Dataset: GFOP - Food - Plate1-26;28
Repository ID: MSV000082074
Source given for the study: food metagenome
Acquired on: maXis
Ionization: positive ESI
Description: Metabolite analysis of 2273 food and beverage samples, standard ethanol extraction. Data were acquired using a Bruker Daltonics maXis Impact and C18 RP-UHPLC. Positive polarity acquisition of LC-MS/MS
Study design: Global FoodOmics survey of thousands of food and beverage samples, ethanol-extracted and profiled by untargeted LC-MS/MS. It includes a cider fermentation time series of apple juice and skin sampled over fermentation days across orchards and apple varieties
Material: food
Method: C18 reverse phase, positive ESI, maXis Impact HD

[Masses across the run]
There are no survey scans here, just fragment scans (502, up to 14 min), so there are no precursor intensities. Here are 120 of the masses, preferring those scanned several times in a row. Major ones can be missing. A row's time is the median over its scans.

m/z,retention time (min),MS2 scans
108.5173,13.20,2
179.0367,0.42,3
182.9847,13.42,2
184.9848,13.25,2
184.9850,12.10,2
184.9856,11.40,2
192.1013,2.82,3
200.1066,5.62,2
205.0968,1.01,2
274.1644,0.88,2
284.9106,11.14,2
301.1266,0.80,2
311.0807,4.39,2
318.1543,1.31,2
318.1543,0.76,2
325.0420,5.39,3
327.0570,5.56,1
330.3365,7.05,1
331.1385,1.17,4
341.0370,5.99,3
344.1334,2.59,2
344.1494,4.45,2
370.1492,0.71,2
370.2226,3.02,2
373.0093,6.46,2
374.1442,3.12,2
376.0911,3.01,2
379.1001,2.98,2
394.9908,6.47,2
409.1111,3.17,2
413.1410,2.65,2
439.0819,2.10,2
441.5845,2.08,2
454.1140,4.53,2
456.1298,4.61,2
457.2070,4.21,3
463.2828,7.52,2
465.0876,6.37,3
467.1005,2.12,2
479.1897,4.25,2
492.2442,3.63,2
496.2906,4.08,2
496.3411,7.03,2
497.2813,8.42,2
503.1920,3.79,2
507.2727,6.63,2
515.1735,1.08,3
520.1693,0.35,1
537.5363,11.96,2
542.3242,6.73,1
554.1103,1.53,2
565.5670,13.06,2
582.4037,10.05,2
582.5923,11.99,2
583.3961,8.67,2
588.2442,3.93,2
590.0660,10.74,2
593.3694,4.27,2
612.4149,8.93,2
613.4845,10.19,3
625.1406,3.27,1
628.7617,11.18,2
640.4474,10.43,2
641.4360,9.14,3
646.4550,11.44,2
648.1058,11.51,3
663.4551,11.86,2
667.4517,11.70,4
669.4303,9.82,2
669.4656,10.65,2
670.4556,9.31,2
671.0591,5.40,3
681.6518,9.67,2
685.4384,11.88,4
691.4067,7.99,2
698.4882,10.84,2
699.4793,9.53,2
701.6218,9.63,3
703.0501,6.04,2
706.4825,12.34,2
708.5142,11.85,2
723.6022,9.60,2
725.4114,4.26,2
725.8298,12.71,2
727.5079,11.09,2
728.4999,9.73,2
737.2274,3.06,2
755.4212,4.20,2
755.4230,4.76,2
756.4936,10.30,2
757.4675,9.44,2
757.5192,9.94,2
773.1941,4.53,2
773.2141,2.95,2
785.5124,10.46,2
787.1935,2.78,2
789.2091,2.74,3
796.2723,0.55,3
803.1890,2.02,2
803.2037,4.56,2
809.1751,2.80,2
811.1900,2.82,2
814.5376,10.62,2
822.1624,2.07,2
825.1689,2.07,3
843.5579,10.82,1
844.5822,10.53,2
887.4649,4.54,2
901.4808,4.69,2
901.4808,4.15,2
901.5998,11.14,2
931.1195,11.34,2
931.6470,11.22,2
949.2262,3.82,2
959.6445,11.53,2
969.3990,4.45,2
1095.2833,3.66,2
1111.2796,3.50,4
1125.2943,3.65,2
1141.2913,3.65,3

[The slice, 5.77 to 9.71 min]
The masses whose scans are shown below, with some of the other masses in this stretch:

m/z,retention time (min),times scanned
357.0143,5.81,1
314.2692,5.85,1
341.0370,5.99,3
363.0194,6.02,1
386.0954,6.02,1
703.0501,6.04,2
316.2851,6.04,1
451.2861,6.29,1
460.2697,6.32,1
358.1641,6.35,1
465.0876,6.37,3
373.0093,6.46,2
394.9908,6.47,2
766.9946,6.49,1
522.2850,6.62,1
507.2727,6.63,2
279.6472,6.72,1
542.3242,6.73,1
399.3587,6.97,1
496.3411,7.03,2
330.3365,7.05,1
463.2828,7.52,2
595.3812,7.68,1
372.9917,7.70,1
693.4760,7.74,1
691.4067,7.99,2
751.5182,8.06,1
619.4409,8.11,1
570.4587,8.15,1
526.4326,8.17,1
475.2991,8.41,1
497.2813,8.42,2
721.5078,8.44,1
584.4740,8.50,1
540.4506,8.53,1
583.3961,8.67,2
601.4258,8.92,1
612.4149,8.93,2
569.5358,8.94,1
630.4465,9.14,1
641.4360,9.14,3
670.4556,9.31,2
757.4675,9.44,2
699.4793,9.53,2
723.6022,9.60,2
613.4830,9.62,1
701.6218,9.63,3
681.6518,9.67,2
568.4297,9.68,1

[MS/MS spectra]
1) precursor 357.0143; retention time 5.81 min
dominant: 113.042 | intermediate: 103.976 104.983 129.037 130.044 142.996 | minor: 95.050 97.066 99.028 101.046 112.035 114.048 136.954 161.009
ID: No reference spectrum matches. Ranked ion formulas (unconfirmed): C14H10N2NaO6S+, score 0.09. By mass alone: 142.996 C5H3O5+, 97.066 C6H9O+, 95.050 C6H7O+.

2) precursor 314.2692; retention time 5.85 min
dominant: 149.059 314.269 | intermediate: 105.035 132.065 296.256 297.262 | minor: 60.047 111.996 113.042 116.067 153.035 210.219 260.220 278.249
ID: C18H36NO3+; most likely C18H35NO3 as [M+H]+. No structure assigned.

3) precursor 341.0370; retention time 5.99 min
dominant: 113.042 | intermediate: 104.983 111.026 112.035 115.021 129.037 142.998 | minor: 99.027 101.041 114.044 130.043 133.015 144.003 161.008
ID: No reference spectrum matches. Ranked ion formulas (unconfirmed): C12H13N4O4S2+, score 0.30. By mass alone: 142.998 C5H3O5+.

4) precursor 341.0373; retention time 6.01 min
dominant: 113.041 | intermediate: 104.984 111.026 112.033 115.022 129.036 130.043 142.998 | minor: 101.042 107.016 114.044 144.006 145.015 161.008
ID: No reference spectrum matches. Ranked ion formulas (unconfirmed): C12H13N4O4S2+, score 0.16.

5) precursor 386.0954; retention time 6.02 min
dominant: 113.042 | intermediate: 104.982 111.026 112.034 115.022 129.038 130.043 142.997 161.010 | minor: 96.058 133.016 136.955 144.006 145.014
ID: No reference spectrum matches. No formula scored well. By mass alone: 145.014 C5H5O5+, 142.997 C5H3O5+.

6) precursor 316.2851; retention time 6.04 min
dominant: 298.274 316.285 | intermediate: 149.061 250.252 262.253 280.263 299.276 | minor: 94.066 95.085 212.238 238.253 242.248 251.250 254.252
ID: C18H38NO3+; most likely C18H37NO3 as [M+H]+. No structure assigned.
Chance of each structure for C18H37NO3 [M+H]+: Prosopine, CC(O)CCCCCCCCCCC1CCC(O)C(CO)N1: 0.13; 2-(hydroxymethyl)-5-tridecylpyrrolidine-3,4-diol, CCCCCCCCCCCCCC1NC(CO)C(O)C1O: 0.05; something else: 0.82
Assigned peaks: 316.285 = C18H38NO3+ precursor; 298.274 = C18H36NO2+ loss of H2O; 280.263 = C18H34NO+ loss of 2 H2O; 262.253 = C18H32N+ loss of 3 H2O; 250.252 = C17H32N+; 242.248 = C15H32NO+ loss of C3H6O2; 238.253 = C16H32N+ loss of C2H6O3; 212.238 = C14H30N+ loss of C4H8O3; 95.085 = C7H11+; 94.066 = C6H8N+

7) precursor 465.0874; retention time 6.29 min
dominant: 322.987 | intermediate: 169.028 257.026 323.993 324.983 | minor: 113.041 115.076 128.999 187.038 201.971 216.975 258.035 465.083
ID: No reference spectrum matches. No formula scored well. By mass alone: 115.076 C6H11O2+.

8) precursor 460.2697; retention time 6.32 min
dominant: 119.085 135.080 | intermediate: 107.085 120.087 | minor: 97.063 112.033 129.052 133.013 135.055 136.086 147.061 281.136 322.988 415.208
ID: Best ion formula, uncertain: C26H38NO6+. This scan alone may not settle the call.
Assigned peaks: 281.136 = C15H21O5+ loss of C11H17NO; 135.080 = C9H11O+; 133.013 = C4H5O5+; 119.085 = C9H11+; 107.085 = C8H11+

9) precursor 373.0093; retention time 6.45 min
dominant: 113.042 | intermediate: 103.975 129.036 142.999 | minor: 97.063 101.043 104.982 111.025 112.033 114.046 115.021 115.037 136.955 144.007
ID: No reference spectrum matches. Ranked ion formulas (unconfirmed): C14H10N2NaO7S+, score 0.12.

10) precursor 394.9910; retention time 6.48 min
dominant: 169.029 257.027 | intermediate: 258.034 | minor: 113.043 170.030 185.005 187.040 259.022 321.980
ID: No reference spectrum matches. Ranked ion formulas (unconfirmed): C16H12ClN2O4S2+, score 0.14.

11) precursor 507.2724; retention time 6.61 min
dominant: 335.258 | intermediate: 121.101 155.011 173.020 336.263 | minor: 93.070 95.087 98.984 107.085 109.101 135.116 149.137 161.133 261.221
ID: Likely the lipid LPG 18:3 (C24H43O9P, [M+H]+).
Assigned peaks: 335.258 = C21H35O3+ loss of C3H9O6P; 261.221 = C18H29O+; 173.020 = C3H10O6P+; 161.133 = C12H17+; 135.116 = C10H15+; 121.101 = C9H13+; 109.101 = C8H13+; 107.085 = C8H11+; 98.984 = H4O4P+; 93.070 = C7H9+

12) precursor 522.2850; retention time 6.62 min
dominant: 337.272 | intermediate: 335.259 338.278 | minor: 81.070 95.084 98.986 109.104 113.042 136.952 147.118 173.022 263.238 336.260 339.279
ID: A weak lead: LPS 18:2, C24H44NO9P, [M+H]+.
Assigned peaks: 337.272 = C21H37O3+ loss of C3H8NO6P; 263.238 = C18H31O+; 95.084 = C7H11+; 81.070 = C6H9+

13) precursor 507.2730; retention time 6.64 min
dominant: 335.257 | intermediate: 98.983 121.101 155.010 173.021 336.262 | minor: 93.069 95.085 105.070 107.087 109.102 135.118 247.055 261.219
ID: Likely the lipid LPG 18:3 (C24H43O9P, [M+H]+).
Assigned peaks: 335.257 = C21H35O3+ loss of C3H9O6P; 261.219 = C18H29O+; 173.021 = C3H10O6P+; 155.010 = C3H8O5P+; 121.101 = C9H13+; 105.070 = C8H9+; 98.983 = H4O4P+; 95.085 = C7H11+; 93.069 = C7H9+

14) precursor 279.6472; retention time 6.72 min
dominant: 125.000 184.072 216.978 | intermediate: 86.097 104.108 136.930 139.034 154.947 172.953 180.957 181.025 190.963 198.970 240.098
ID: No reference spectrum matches. No formula scored well.

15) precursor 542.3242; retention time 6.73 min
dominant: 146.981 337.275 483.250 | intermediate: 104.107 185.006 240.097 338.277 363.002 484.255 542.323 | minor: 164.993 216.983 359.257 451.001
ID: C26H50NNaO7P+; most likely C26H50NO7P as [M+Na]+. No structure assigned. Likely class: Glycerophospholipids.
Assigned peaks: 542.323 = C26H50NNaO7P+ precursor; 483.250 = C23H41NaO7P+ loss of C3H9N; 337.275 = C21H37O3+; 146.981 = C2H5NaO4P+; 104.107 = C5H14NO+

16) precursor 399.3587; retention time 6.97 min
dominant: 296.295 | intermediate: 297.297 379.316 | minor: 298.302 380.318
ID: Likely pendecamaine, CCCCCCCCCCCCCCCC(=O)NCCC[N+](C)(C)CC(=O)[O-] or a close isomer (C23H46N2O3, [M+H]+). Likely class: Carboxylic acids and derivatives.
Assigned peaks: 296.295 = C19H38NO+ loss of C4H9NO2

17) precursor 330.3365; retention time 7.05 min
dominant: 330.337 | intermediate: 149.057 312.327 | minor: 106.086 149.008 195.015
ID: Best ion formula, uncertain: C20H44NO2+.

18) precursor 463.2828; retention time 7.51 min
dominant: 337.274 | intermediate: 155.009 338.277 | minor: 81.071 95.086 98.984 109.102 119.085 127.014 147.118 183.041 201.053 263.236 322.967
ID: [M+H]+ of C23H43O7P; a weak lead is CCCCCC=CCC=CCCCCCCCC(=O)OCC(O)COP(=O)(O)OCC or something close to it. Likely class: Glycerophospholipids.
Chance of each structure for C23H43O7P [M+H]+: CCCCCC=CCC=CCCCCCCCC(=O)OCC(O)COP(=O)(O)OCC: 0.41; CCCCCC=CCC=CCCCCCCCC(=O)OC(CO)COP(=O)(O)OCC (in silico): 0.05; something else: 0.54
Assigned peaks: 337.274 = C21H37O3+ loss of C2H7O4P; 263.236 = C18H31O+; 201.053 = C5H14O6P+; 183.041 = C5H12O5P+; 155.009 = C3H8O5P+; 127.014 = C2H8O4P+; 119.085 = C9H11+; 98.984 = H4O4P+; 95.086 = C7H11+; 81.071 = C6H9+

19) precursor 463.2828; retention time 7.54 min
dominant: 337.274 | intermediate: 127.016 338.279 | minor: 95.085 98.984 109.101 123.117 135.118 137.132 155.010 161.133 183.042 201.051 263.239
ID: [M+H]+ of C23H43O7P; a weak lead is CCCCCC=CCC=CCCCCCCCC(=O)OCC(O)COP(=O)(O)OCC or something close to it. Likely class: Glycerophospholipids.
Chance of each structure for C23H43O7P [M+H]+: CCCCCC=CCC=CCCCCCCCC(=O)OCC(O)COP(=O)(O)OCC: 0.41; CCCCCC=CCC=CCCCCCCCC(=O)OC(CO)COP(=O)(O)OCC (in silico): 0.05; something else: 0.54
Assigned peaks: 337.274 = C21H37O3+ loss of C2H7O4P; 201.051 = C5H14O6P+; 183.042 = C5H12O5P+; 155.010 = C3H8O5P+; 137.132 = C10H17+; 127.016 = C2H8O4P+; 109.101 = C8H13+; 98.984 = H4O4P+; 95.085 = C7H11+

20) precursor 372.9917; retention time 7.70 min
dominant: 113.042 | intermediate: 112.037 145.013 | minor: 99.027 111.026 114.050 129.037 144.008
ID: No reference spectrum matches. Ranked ion formulas (unconfirmed): C14H10N2NaO5S2+, score 0.13.

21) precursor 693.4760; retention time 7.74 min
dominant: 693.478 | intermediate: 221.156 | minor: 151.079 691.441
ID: Best ion formula, uncertain: C34H70NaO12+. This ion alone may not settle the call.

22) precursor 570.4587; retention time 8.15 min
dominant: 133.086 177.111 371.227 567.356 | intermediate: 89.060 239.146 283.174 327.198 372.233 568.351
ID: C29H64NO9+; most likely C29H60O9 as [M+NH4]+. No structure assigned. Likely class: Organooxygen compounds.
Chance of each structure for C29H60O9 [M+NH4]+: CCCCCCCCCCCC(C)OCCOCCOCCOCCOCCOCCOCCOCCO: 0.27; CCCCCCCCCCCCCOCCOCCOCCOCCOCCOCCOCCOCCO: 0.18; something else: 0.55
Assigned peaks: 371.227 = C16H35O9+ loss of C13H29N; 283.174 = C12H27O7+; 177.111 = C8H17O4+; 133.086 = C6H13O3+; 89.060 = C4H9O2+

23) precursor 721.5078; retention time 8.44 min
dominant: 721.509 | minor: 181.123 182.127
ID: Best ion formula, uncertain: C36H74NaO12+. This ion alone may not settle the call.

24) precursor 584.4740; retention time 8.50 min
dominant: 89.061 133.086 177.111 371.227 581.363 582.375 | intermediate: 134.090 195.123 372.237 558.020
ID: Best ion formula, uncertain: C30H66NO9+.

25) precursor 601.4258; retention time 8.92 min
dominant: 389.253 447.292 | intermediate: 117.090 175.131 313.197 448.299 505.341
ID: Best ion formula, uncertain: C40H57O4+. This scan alone may not settle the call.

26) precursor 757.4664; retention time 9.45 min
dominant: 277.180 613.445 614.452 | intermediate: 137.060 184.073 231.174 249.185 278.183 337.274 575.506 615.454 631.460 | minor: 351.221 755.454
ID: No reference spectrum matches. No formula scored well. By mass alone: 137.060 C8H9O2+.

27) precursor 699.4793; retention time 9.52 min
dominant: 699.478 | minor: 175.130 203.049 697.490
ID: Best ion formula, uncertain: C40H68NaO8+.

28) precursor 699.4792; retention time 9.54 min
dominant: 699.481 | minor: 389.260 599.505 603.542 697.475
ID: A weak lead: PA 36:4, C39H69O8P, [M+H]+. What was isolated is the M+2 isotope of that ion.

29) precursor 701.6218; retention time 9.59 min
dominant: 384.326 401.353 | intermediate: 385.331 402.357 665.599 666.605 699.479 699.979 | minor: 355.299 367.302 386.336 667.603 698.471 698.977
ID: Best ion formula, uncertain: C44H81N2O4+. Likely class: Fatty Acyls.
Chance of each structure for C44H80N2O4 [M+H]+: CCCCCCC(O)CCCCCCCCCCC(=O)NCc1cccc(CNC(=O)CCCCCCCCCCC(O)CCCCCC)c1: 0.28; CCCCCCC(O)CCCCCCCCCCC(=O)NCc1ccc(CNC(=O)CCCCCCCCCCC(O)CCCCCC)cc1: 0.17; CCCCCCCC(O)CCCCCCCCCC(=O)NCc1cccc(CNC(=O)CCCCCCCCCC(O)CCCCCCC)c1: 0.03; something else: 0.52
Assigned peaks: 665.599 = C44H77N2O2+ loss of 2 H2O; 401.353 = C26H45N2O+; 384.326 = C26H42NO+; 355.299 = C25H39O+

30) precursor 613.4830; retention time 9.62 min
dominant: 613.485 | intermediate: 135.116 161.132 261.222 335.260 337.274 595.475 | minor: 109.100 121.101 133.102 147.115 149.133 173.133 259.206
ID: Composition C39H65O5+; not identified further. Likely class: Glycerolipids.
Assigned peaks: 613.485 = C39H65O5+ precursor; 337.274 = C21H37O3+; 261.222 = C18H29O+; 259.206 = C18H27O+; 173.133 = C13H17+; 161.132 = C12H17+; 149.133 = C11H17+; 135.116 = C10H15+; 133.102 = C10H13+; 121.101 = C9H13+; 109.100 = C8H13+

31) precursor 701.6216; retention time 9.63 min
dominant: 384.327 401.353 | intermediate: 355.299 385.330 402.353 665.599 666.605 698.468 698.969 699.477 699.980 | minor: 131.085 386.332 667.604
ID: Best ion formula, uncertain: C44H81N2O4+. Likely class: Fatty Acyls.
Chance of each structure for C44H80N2O4 [M+H]+: CCCCCCC(O)CCCCCCCCCCC(=O)NCc1cccc(CNC(=O)CCCCCCCCCCC(O)CCCCCC)c1: 0.28; CCCCCCC(O)CCCCCCCCCCC(=O)NCc1ccc(CNC(=O)CCCCCCCCCCC(O)CCCCCC)cc1: 0.17; CCCCCCCC(O)CCCCCCCCCC(=O)NCc1cccc(CNC(=O)CCCCCCCCCC(O)CCCCCCC)c1: 0.03; something else: 0.52
Assigned peaks: 665.599 = C44H77N2O2+ loss of 2 H2O; 401.353 = C26H45N2O+; 384.327 = C26H42NO+; 355.299 = C25H39O+; 131.085 = C10H11+

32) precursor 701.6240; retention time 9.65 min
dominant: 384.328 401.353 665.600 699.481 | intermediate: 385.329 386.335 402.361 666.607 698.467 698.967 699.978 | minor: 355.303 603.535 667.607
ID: Best ion formula, uncertain: C44H81N2O4+.

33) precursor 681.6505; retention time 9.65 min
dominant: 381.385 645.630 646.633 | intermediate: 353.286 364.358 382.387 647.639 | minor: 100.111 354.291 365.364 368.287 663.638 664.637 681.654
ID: [M+H]+ of C42H84N2O4; a weak lead is CCCCCCC(O)CCCCCCCCCCC(=O)NCCCCCCNC(=O)CCCCCCCCCCC(O)CCCCCC or something close to it. Likely class: Fatty Acyls.
Assigned peaks: 681.654 = C42H85N2O4+ precursor; 663.638 = C42H83N2O3+ loss of H2O; 645.630 = C42H81N2O2+ loss of 2 H2O; 381.385 = C24H49N2O+; 364.358 = C24H46NO+; 100.111 = C6H14N+

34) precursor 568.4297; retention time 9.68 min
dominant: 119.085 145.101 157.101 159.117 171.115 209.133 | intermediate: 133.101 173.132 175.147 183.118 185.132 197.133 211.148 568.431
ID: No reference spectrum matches. Ranked ion formulas (unconfirmed): C31H58N3O6+, score 0.17. By mass alone: 173.132 C13H17+, 159.117 C12H15+, 157.101 C12H13+, 145.101 C11H13+, 133.101 C10H13+, 119.085 C9H11+.

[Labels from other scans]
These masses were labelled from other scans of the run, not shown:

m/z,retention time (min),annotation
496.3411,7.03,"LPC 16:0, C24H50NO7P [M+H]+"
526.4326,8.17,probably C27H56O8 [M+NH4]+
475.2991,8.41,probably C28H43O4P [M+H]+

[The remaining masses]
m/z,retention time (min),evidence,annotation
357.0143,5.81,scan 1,not assigned
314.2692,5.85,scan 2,probably C18H35NO3 [M+H]+
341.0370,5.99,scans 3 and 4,not assigned
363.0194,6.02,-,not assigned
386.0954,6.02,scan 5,not assigned
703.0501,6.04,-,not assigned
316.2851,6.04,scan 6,probably C18H37NO3 [M+H]+
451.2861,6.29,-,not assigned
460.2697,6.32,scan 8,tentatively C26H38NO6+
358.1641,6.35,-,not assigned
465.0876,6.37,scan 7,not assigned
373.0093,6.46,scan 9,not assigned
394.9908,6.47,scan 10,not assigned
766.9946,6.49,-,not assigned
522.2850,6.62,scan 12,"tentatively LPS 18:2, C24H44NO9P [M+H]+"
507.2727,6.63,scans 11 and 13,"likely LPG 18:3, C24H43O9P [M+H]+"
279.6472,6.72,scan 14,not assigned
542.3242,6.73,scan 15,probably C26H50NO7P [M+Na]+
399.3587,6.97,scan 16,"likely pendecamaine or an isomer, C23H46N2O3 [M+H]+, usually a lab contaminant"
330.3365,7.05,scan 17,tentatively C20H44NO2+
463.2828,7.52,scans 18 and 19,"tentatively CCCCCC=CCC=CCCCCCCCC(=O)OCC(O)COP(=O)(O)OCC or an isomer, C23H43O7P [M+H]+"
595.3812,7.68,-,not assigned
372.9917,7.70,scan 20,not assigned
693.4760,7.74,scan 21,tentatively C34H70NaO12+
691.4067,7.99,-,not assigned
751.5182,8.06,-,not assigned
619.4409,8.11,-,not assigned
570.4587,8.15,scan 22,probably C29H60O9 [M+NH4]+
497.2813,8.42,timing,probably [M+Na]+ of the molecule that gives 475.2991 (C28H43O4P)
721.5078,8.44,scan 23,tentatively C36H74NaO12+
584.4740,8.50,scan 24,tentatively C30H66NO9+
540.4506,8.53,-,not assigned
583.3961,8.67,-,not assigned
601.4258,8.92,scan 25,tentatively C40H57O4+
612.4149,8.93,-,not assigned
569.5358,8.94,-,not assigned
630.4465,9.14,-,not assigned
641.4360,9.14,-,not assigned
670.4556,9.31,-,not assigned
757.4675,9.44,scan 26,not assigned
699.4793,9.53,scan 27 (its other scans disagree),tentatively C40H68NaO8+
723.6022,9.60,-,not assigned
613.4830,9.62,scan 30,C39H65O5+
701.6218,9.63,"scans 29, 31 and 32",tentatively C44H81N2O4+
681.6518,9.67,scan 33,"tentatively CCCCCCC(O)CCCCCCCCCCC(=O)NCCCCCCNC(=O)CCCCCCCCCCC(O)CCCCCC or an isomer, C42H84N2O4 [M+H]+, usually a lab contaminant"
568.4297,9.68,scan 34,not assigned

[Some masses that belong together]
- At 8.41 min, 2 masses probably come from one molecule, C28H43O4P: 475.2991 [M+H]+ and 497.2813 [M+Na]+.